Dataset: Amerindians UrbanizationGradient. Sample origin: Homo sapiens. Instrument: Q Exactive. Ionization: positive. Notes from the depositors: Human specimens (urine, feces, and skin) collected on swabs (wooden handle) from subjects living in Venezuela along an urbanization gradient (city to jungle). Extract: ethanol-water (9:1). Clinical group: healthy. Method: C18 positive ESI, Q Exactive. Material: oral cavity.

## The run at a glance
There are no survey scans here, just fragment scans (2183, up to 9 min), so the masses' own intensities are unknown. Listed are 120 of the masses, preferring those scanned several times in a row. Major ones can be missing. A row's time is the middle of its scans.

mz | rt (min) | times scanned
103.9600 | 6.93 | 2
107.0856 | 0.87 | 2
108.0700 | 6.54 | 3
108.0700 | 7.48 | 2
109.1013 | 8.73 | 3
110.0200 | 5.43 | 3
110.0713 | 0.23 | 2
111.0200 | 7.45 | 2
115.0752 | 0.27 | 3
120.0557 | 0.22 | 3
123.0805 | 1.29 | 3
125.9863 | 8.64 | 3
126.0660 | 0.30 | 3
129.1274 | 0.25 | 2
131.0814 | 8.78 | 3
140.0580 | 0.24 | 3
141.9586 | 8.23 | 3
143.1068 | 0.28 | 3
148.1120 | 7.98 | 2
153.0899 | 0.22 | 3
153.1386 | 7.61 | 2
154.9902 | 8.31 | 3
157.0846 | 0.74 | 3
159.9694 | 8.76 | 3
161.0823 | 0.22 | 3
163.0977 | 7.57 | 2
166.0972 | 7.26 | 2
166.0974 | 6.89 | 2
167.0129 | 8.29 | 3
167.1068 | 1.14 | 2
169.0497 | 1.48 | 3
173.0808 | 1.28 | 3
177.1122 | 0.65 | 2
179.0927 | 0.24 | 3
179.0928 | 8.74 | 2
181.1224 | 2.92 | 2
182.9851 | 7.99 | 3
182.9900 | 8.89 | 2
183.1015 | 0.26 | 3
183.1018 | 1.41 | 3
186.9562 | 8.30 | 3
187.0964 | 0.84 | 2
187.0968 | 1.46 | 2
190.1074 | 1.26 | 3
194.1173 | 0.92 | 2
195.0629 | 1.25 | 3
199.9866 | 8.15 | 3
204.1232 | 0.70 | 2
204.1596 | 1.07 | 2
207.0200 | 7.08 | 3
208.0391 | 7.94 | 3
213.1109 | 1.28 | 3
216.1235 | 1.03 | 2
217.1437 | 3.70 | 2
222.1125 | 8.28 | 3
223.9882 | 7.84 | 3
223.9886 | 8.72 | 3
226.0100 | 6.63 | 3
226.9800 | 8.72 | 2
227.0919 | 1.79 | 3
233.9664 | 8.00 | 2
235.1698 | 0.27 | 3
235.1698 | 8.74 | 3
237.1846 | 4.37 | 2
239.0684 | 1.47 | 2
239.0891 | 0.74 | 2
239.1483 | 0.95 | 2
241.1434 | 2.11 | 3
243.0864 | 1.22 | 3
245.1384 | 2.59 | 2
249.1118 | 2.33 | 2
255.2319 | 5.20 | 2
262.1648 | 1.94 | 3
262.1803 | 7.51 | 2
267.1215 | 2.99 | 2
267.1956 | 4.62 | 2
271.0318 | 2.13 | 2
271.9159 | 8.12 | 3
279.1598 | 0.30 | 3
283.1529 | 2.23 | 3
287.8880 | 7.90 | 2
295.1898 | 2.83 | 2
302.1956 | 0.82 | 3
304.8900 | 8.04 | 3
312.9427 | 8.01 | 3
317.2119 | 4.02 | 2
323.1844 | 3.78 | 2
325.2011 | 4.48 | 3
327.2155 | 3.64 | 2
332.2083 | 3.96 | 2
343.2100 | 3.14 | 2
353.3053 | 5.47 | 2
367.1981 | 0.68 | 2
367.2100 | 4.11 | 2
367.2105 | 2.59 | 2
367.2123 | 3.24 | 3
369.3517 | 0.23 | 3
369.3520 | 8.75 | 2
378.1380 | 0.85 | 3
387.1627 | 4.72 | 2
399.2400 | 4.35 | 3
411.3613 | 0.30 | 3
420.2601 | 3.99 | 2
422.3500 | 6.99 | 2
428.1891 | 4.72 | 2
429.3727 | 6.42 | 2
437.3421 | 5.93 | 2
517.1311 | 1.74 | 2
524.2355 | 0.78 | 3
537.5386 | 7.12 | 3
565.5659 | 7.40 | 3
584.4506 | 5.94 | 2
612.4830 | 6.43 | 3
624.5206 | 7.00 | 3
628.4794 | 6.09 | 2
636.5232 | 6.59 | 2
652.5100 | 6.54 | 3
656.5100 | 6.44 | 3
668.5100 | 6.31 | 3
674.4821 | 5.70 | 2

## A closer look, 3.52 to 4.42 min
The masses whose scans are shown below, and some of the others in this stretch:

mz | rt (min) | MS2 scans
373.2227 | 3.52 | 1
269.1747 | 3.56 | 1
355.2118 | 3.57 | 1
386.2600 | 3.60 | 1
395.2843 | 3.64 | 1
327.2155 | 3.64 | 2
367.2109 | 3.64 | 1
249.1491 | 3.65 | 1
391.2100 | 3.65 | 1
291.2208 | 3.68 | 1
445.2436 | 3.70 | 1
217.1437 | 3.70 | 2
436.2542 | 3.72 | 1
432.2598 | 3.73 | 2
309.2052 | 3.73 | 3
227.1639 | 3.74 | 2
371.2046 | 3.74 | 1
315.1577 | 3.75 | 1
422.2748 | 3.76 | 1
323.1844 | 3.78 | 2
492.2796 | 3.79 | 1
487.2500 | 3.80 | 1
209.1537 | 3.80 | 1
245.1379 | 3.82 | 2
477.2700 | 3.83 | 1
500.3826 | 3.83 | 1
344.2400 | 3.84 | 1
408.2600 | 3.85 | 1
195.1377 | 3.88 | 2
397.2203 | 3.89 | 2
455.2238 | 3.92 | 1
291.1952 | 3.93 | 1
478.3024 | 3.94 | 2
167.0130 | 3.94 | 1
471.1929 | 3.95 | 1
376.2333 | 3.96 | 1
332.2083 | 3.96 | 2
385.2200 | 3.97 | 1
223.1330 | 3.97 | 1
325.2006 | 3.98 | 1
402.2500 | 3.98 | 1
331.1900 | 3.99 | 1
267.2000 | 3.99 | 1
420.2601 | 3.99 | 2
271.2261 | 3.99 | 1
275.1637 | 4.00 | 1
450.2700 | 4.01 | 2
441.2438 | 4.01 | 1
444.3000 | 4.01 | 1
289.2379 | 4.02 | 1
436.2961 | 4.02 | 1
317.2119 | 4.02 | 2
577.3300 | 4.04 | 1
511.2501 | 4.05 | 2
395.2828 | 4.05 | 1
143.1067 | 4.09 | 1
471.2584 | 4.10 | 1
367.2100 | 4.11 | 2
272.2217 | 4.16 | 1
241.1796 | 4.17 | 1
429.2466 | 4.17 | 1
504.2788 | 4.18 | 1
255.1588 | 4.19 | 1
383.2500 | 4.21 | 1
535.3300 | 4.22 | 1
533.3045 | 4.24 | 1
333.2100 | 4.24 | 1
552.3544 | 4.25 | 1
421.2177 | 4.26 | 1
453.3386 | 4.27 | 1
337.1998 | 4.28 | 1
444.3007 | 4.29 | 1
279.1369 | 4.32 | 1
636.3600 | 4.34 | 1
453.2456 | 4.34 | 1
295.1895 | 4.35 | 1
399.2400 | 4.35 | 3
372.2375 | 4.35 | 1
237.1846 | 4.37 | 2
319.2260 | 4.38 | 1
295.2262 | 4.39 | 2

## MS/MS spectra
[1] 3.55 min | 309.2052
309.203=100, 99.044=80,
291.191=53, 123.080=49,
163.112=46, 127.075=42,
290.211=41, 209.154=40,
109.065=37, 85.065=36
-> Formula: undetermined. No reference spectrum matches.

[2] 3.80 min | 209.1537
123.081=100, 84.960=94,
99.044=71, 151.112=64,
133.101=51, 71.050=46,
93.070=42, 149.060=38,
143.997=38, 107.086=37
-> C13H21O2+; most likely C13H20O2 as [M+H]+. No structure assigned.
Assigned peaks: 71.050 C4H7O+ (loss of C9H14O) | 93.070 C7H9+ (loss of C6H12O2) | 99.044 C5H7O2+ (loss of C8H14) | 107.086 C8H11+ (loss of C5H10O2) | 151.112 C10H15O+ (loss of C3H6O)
Candidates for C13H20O2 [M+H]+, with the chance of each: CC(=O)C=CC12OC1(C)CCCC2(C)C: 11% | 3,5,5-trimethyl-4-(3-oxobutyl)cyclohex-2-en-1-one, CC(=O)CCC1C(C)=CC(=O)CC1(C)C: 9% | not listed: 80%

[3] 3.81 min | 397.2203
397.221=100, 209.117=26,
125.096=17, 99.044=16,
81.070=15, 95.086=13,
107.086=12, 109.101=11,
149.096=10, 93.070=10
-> Best ion formula, uncertain: C21H33O7+. Another ion of the same compound would help confirm this.
Assigned peaks: 81.070 C6H9+ | 93.070 C7H9+ | 95.086 C7H11+ | 99.044 C5H7O2+ | 107.086 C8H11+ | 109.101 C8H13+ | 149.096 C10H13O+ | 209.117 C12H17O3+ (loss of C9H16O4) | 397.221 precursor

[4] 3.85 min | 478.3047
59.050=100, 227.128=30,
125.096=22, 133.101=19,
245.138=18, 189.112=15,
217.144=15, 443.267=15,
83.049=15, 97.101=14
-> C23H44NO9+; most likely C23H40O9 as [M+NH4]+. No structure assigned.
Assigned peaks: 59.050 C3H7O+ | 83.049 C5H7O+ | 97.101 C7H13+ | 189.112 C9H17O4+ | 217.144 C11H21O4+ | 227.128 C12H19O4+ | 245.138 C12H21O5+ | 443.267 C23H39O8+ (loss of H2O + NH3)

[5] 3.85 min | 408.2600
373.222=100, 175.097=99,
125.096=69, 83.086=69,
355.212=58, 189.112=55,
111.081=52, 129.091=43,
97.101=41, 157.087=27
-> Best ion formula, uncertain: C19H38NO8+.
Assigned peaks: 83.086 C6H11+ | 97.101 C7H13+ | 111.081 C7H11O+ | 129.091 C7H13O2+ | 157.087 C8H13O3+ | 175.097 C8H15O4+ | 189.112 C9H17O4+ | 355.212 C19H31O6+ (loss of 2 H2O + NH3) | 373.222 C19H33O7+ (loss of H2O + NH3)

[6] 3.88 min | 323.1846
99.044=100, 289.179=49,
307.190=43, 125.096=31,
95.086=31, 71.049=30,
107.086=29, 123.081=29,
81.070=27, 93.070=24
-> Ion formula C18H27O5+; adduct and structure open. This scan alone may not settle the call.
Assigned peaks: 71.049 C4H7O+ | 81.070 C6H9+ | 93.070 C7H9+ | 95.086 C7H11+ | 99.044 C5H7O2+ | 107.086 C8H11+

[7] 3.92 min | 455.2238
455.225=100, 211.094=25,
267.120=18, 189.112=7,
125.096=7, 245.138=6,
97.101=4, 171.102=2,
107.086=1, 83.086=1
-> Best ion formula, uncertain: C21H36NaO9+.
Assigned peaks: 83.086 C6H11+ | 97.101 C7H13+ | 107.086 C8H11+ | 171.102 C9H15O3+ | 189.112 C9H17O4+ | 211.094 C9H16NaO4+ | 245.138 C12H21O5+ | 267.120 C12H20NaO5+ (loss of C9H16O4) | 455.225 precursor

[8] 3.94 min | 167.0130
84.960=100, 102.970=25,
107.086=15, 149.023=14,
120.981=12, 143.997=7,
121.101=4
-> Reads as calcium adduct ion (CaC5H7N2O2+). This scan alone may not settle the call.

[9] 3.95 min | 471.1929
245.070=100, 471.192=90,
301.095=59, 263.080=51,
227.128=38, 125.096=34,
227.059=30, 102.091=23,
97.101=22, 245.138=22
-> By mass alone: 97.101 C7H13+. Formula: undetermined. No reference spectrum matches.

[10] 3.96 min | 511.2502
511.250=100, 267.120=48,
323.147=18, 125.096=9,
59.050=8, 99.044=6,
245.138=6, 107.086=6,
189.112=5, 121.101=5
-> Best ion formula, uncertain: C24H40NaO10+.
Assigned peaks: 59.050 C3H7O+ | 99.044 C5H7O2+ | 107.086 C8H11+ | 189.112 C9H17O4+ | 245.138 C12H21O5+ | 267.120 C12H20NaO5+ | 323.147 C15H24NaO6+ (loss of C9H16O4) | 511.250 precursor

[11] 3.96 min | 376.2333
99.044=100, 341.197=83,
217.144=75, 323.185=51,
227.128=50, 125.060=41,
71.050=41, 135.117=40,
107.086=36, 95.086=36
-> C18H34NO7+; most likely C18H30O7 as [M+NH4]+. No structure assigned. This scan alone may not settle the call.
Assigned peaks: 71.050 C4H7O+ | 95.086 C7H11+ | 99.044 C5H7O2+ | 107.086 C8H11+ | 125.060 C7H9O2+ | 135.117 C10H15+ | 217.144 C11H21O4+ (loss of C7H13NO3) | 227.128 C12H19O4+ (loss of C6H15NO3) | 323.185 C18H27O5+ (loss of 2 H2O + NH3) | 341.197 C18H29O6+ (loss of H2O + NH3)

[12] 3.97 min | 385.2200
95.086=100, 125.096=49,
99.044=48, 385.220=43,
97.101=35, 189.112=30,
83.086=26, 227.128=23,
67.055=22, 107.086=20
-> Best ion formula, uncertain: C20H33O7+. Another ion of the same compound would help confirm this.
Assigned peaks: 67.055 C5H7+ | 83.086 C6H11+ | 95.086 C7H11+ | 97.101 C7H13+ | 99.044 C5H7O2+ | 107.086 C8H11+ | 189.112 C9H17O4+ (loss of C11H16O3) | 227.128 C12H19O4+ (loss of C8H14O3) | 385.220 precursor

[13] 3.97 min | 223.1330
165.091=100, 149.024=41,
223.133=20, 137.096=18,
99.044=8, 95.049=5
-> C13H19O3+; most likely C13H18O3 as [M+H]+. No structure assigned.
Assigned peaks: 95.049 C6H7O+ (loss of C7H12O2) | 99.044 C5H7O2+ (loss of C8H12O) | 137.096 C9H13O+ (loss of C4H6O2) | 165.091 C10H13O2+ (loss of C3H6O) | 223.133 precursor
Candidates for C13H18O3 [M+H]+, with the chance of each: 2,5,7,8-tetramethyl-3,4-dihydrochromene-2,6-diol, Cc1c(C)c2c(c(C)c1O)CCC(C)(O)O2: 10% | not listed: 90%

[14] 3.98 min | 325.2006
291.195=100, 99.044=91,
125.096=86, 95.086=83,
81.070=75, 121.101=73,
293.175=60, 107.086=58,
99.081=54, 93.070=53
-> Ion formula C18H29O5+; adduct and structure open.
Assigned peaks: 81.070 C6H9+ | 93.070 C7H9+ | 95.086 C7H11+ | 99.044 C5H7O2+ | 99.081 C6H11O+ | 107.086 C8H11+ | 293.175 C17H25O4+ (loss of CH4O)

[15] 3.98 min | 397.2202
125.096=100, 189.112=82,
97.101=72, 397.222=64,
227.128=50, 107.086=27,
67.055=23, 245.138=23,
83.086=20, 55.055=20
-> Best ion formula, uncertain: C19H34NaO7+. Another ion of the same compound would help confirm this.
Assigned peaks: 55.055 C4H7+ | 67.055 C5H7+ | 83.086 C6H11+ | 97.101 C7H13+ | 107.086 C8H11+ | 189.112 C9H17O4+ | 227.128 C12H19O4+ (loss of C7H15NaO3) | 245.138 C12H21O5+ (loss of C7H13NaO2) | 397.222 precursor

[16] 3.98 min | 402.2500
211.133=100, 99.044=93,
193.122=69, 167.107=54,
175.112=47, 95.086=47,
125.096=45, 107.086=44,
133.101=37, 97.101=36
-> C20H36NO7+; most likely C20H32O7 as [M+NH4]+. No structure assigned.
Assigned peaks: 95.086 C7H11+ | 97.101 C7H13+ | 99.044 C5H7O2+ | 107.086 C8H11+ | 167.107 C10H15O2+ | 175.112 C12H15O+ | 193.122 C12H17O2+ | 211.133 C12H19O3+ (loss of C8H17NO4)

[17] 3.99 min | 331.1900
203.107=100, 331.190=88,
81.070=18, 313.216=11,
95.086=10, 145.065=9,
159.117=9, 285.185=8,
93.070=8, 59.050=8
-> [M+H]+ of C20H26O4; best candidate, uncertain: 15-Hydroxy-7-oxodehydroabietic acid, CC(C)(O)c1ccc2c(c1)C(=O)CC1C(C)(C(=O)O)CCCC21C. Class: Prenol lipids.
Assigned peaks: 59.050 C3H7O+ | 81.070 C6H9+ | 93.070 C7H9+ | 95.086 C7H11+ | 145.065 C10H9O+ (loss of C10H18O3) | 159.117 C12H15+ (loss of C8H12O4) | 203.107 C13H15O2+ (loss of C7H12O2) | 285.185 C19H25O2+ (loss of CH2O2) | 331.190 precursor
Candidates for C20H26O4 [M+H]+, with the chance of each: 15-Hydroxy-7-oxodehydroabietic acid, CC(C)(O)c1ccc2c(c1)C(=O)CC1C(C)(C(=O)O)CCCC21C: 57% | not listed: 43%

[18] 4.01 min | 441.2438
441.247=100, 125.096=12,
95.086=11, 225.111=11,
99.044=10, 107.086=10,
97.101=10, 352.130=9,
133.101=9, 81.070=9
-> Best ion formula, uncertain: C21H38NaO8+. Another ion of the same compound would help confirm this.
Assigned peaks: 81.070 C6H9+ | 95.086 C7H11+ | 97.101 C7H13+ | 99.044 C5H7O2+ | 107.086 C8H11+ | 225.111 C10H18NaO4+ | 441.247 precursor

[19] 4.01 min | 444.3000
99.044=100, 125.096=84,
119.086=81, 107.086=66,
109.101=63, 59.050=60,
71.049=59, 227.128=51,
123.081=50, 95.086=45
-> By mass alone: 119.086 C9H11+, 109.101 C8H13+, 107.086 C8H11+, 95.086 C7H11+, 71.049 C4H7O+, 59.050 C3H7O+. Formula: undetermined. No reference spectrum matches.

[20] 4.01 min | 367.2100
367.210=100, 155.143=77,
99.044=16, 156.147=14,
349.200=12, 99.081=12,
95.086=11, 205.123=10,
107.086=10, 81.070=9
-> Best ion formula, uncertain: C20H31O6+. This scan alone may not settle the call.
Assigned peaks: 81.070 C6H9+ | 95.086 C7H11+ | 99.044 C5H7O2+ | 99.081 C6H11O+ | 107.086 C8H11+ | 155.143 C10H19O+ | 205.123 C13H17O2+ (loss of C7H14O4) | 349.200 C20H29O5+ (loss of H2O) | 367.210 precursor

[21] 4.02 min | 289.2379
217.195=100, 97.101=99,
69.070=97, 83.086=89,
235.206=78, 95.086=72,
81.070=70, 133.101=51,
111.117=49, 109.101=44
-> C16H33O4+; most likely C16H32O4 as [M+H]+. No structure assigned. Class: Fatty Acyls.
Assigned peaks: 69.070 C5H9+ | 81.070 C6H9+ | 83.086 C6H11+ | 95.086 C7H11+ | 97.101 C7H13+ (loss of C9H20O4) | 109.101 C8H13+ | 111.117 C8H15+ (loss of C8H18O4) | 217.195 C16H25+ | 235.206 C16H27O+ (loss of 3 H2O)
Candidates for C16H32O4 [M+H]+, with the chance of each: 10,16-dihydroxyhexadecanoic acid, O=C(O)CCCCCCCCC(O)CCCCCCO: 13% | 9,16-dihydroxy-palmitic acid, O=C(O)CCCCCCCC(O)CCCCCCCO: 5% | 11,16-dihydroxyhexadecanoic acid, O=C(O)CCCCCCCCCC(O)CCCCCO: 3% | not listed: 79%

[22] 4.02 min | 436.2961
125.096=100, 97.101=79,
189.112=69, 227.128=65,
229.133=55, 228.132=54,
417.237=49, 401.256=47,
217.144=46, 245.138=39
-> By mass alone: 97.101 C7H13+. Formula: undetermined. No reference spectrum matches.

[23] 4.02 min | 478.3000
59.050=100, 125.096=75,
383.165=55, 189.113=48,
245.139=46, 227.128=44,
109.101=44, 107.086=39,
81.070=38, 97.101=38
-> C23H44NO9+; most likely C23H40O9 as [M+NH4]+. No structure assigned.
Assigned peaks: 59.050 C3H7O+ | 81.070 C6H9+ | 97.101 C7H13+ | 107.086 C8H11+ | 109.101 C8H13+ | 189.113 C9H17O4+ | 227.128 C12H19O4+ | 245.139 C12H21O5+

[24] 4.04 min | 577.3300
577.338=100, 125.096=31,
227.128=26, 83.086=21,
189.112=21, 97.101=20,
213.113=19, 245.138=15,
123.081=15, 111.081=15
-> By mass alone: 111.081 C7H11O+, 97.101 C7H13+, 83.086 C6H11+. Tentative formulas, best first: C31H49N2O6S+, score 0.32. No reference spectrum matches.

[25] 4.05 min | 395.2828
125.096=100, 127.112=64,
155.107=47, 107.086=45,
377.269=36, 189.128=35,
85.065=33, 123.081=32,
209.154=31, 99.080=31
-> By mass alone: 107.086 C8H11+. Tentative formulas, best first: C20H43O5S+, score 0.16. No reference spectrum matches.

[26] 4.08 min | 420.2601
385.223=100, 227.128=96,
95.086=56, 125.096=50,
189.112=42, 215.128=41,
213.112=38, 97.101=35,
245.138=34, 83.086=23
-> Best ion formula, uncertain: C20H38NO8+.
Assigned peaks: 83.086 C6H11+ | 95.086 C7H11+ | 97.101 C7H13+ | 189.112 C9H17O4+ | 213.112 C11H17O4+ | 215.128 C11H19O4+ | 227.128 C12H19O4+ (loss of C8H19NO4) | 245.138 C12H21O5+ (loss of C8H17NO3) | 385.223 C20H33O7+ (loss of H2O + NH3)

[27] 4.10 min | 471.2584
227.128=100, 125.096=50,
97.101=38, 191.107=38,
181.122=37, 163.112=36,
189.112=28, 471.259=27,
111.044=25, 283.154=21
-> Best ion formula, uncertain: C24H39O9+.
Assigned peaks: 97.101 C7H13+ | 111.044 C6H7O2+ | 163.112 C11H15O+ | 181.122 C11H17O2+ | 189.112 C9H17O4+ | 191.107 C12H15O2+ | 227.128 C12H19O4+ | 283.154 C15H23O5+ (loss of C9H16O4) | 471.259 precursor

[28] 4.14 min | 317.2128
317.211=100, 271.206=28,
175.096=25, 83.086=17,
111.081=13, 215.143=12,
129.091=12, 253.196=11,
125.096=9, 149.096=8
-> Best ion formula, uncertain: C20H29O3+.
Assigned peaks: 83.086 C6H11+ | 111.081 C7H11O+ | 129.091 C7H13O2+ (loss of C13H16O) | 149.096 C10H13O+ (loss of C10H16O2) | 215.143 C15H19O+ (loss of C5H10O2) | 253.196 C19H25+ (loss of CH2O2 + H2O) | 271.206 C19H27O+ (loss of CH2O2) | 317.211 precursor

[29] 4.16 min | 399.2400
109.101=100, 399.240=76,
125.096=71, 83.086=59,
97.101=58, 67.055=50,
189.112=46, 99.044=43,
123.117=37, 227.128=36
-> Best ion formula, uncertain: C21H35O7+. This scan alone may not settle the call.
Assigned peaks: 67.055 C5H7+ | 83.086 C6H11+ | 97.101 C7H13+ | 99.044 C5H7O2+ | 109.101 C8H13+ | 123.117 C9H15+ | 189.112 C9H17O4+ | 227.128 C12H19O4+ (loss of C9H16O3) | 399.240 precursor

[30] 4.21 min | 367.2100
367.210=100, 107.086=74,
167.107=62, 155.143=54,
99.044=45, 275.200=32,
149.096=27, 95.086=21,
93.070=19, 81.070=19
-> Best ion formula, uncertain: C20H31O6+. This scan alone may not settle the call.
Assigned peaks: 81.070 C6H9+ | 93.070 C7H9+ | 95.086 C7H11+ | 99.044 C5H7O2+ | 107.086 C8H11+ | 149.096 C10H13O+ | 155.143 C10H19O+ | 167.107 C10H15O2+ | 275.200 C18H27O2+ (loss of C2H4O4) | 367.210 precursor

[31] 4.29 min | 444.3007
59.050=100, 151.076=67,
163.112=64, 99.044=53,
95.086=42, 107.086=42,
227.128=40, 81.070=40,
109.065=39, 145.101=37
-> By mass alone: 145.101 C11H13+, 107.086 C8H11+, 95.086 C7H11+, 81.070 C6H9+, 59.050 C3H7O+. Formula: undetermined. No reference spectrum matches.

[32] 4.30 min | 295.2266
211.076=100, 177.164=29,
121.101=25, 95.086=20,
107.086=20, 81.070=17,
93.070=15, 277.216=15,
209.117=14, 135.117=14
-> C18H31O3+; most likely C18H30O3 as [M+H]+. No structure assigned.
Assigned peaks: 81.070 C6H9+ | 93.070 C7H9+ | 95.086 C7H11+ | 107.086 C8H11+ (loss of C10H20O3) | 135.117 C10H15+ (loss of C8H16O3) | 177.164 C13H21+ (loss of C5H10O3) | 209.117 C12H17O3+ (loss of C6H14) | 277.216 C18H29O2+ (loss of H2O)

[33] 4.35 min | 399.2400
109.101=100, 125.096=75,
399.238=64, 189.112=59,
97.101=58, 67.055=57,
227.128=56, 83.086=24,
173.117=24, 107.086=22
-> C21H35O7+; most likely C21H34O7 as [M+H]+. No structure assigned.
Assigned peaks: 67.055 C5H7+ | 83.086 C6H11+ | 97.101 C7H13+ | 107.086 C8H11+ | 109.101 C8H13+ | 173.117 C9H17O3+ | 189.112 C9H17O4+ | 227.128 C12H19O4+ (loss of C9H16O3) | 399.238 precursor

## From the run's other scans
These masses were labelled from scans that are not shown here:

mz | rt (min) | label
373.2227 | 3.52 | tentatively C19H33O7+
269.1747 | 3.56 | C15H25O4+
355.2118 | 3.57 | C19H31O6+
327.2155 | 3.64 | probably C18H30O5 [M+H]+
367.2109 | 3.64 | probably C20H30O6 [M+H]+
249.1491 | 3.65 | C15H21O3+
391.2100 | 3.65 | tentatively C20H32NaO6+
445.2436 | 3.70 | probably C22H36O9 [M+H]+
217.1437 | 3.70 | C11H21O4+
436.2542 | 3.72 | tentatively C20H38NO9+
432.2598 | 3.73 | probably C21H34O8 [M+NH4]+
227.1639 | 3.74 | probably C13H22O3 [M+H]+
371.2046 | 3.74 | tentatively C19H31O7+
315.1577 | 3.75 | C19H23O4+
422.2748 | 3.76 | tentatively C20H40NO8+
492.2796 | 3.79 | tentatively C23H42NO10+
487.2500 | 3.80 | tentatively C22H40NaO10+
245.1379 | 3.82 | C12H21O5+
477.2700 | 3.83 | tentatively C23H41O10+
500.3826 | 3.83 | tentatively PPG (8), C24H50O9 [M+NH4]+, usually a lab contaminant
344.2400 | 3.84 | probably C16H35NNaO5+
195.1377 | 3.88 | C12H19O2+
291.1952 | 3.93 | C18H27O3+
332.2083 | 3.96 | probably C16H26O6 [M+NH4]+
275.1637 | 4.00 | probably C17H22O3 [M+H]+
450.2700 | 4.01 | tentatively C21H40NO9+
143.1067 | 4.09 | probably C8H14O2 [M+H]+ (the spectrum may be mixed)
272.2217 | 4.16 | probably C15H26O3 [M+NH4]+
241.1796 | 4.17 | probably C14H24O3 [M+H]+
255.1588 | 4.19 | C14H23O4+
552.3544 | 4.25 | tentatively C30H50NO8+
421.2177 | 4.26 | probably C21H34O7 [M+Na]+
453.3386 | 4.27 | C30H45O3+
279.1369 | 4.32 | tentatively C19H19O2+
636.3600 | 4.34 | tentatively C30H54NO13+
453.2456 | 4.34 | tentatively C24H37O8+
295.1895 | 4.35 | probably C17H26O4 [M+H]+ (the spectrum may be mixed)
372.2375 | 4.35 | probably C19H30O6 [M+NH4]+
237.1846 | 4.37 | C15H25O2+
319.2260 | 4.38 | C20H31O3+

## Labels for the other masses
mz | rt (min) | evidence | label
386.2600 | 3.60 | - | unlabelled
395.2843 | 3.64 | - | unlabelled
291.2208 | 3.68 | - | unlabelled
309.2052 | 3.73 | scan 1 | unlabelled
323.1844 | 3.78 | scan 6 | probably C18H27O5+
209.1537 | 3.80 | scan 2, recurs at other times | probably C13H20O2 [M+H]+ (perhaps background, or a peak's tail)
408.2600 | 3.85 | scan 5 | tentatively C19H38NO8+
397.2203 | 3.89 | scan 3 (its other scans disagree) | tentatively C21H33O7+
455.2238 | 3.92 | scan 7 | tentatively C21H36NaO9+
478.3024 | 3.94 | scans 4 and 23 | probably C23H40O9 [M+NH4]+
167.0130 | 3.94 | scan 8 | probably a calcium adduct ion
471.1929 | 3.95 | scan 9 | unlabelled
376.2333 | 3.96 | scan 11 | probably C18H30O7 [M+NH4]+
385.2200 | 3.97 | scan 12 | tentatively C20H33O7+
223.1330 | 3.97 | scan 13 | probably C13H18O3 [M+H]+
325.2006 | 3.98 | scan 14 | C18H29O5+
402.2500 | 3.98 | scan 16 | probably C20H32O7 [M+NH4]+
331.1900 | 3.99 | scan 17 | tentatively 15-Hydroxy-7-oxodehydroabietic acid, C20H26O4 [M+H]+
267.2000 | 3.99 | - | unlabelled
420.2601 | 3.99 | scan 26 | tentatively C20H38NO8+
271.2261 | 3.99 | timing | probably [M+H-H2O]+ of the molecule that gives 289.2379 (C16H32O4)
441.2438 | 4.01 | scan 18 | tentatively C21H38NaO8+
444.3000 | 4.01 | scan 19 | unlabelled
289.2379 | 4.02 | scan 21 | probably C16H32O4 [M+H]+
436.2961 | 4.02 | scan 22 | unlabelled
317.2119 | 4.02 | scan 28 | tentatively C20H29O3+
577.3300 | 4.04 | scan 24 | unlabelled
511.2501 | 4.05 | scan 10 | tentatively C24H40NaO10+
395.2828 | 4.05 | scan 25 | unlabelled
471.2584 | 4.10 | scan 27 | tentatively C24H39O9+
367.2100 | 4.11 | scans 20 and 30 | tentatively C20H31O6+
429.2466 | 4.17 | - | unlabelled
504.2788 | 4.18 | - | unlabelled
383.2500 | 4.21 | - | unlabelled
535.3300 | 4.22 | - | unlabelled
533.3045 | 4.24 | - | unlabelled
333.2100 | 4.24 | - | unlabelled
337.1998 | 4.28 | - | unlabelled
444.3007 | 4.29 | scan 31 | unlabelled
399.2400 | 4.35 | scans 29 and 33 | probably C21H34O7 [M+H]+
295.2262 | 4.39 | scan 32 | probably C18H30O3 [M+H]+

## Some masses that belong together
- At 4.02 min, 2 masses probably come from one molecule, C16H32O4: 289.2379 [M+H]+ and 271.2261 [M+H-H2O]+.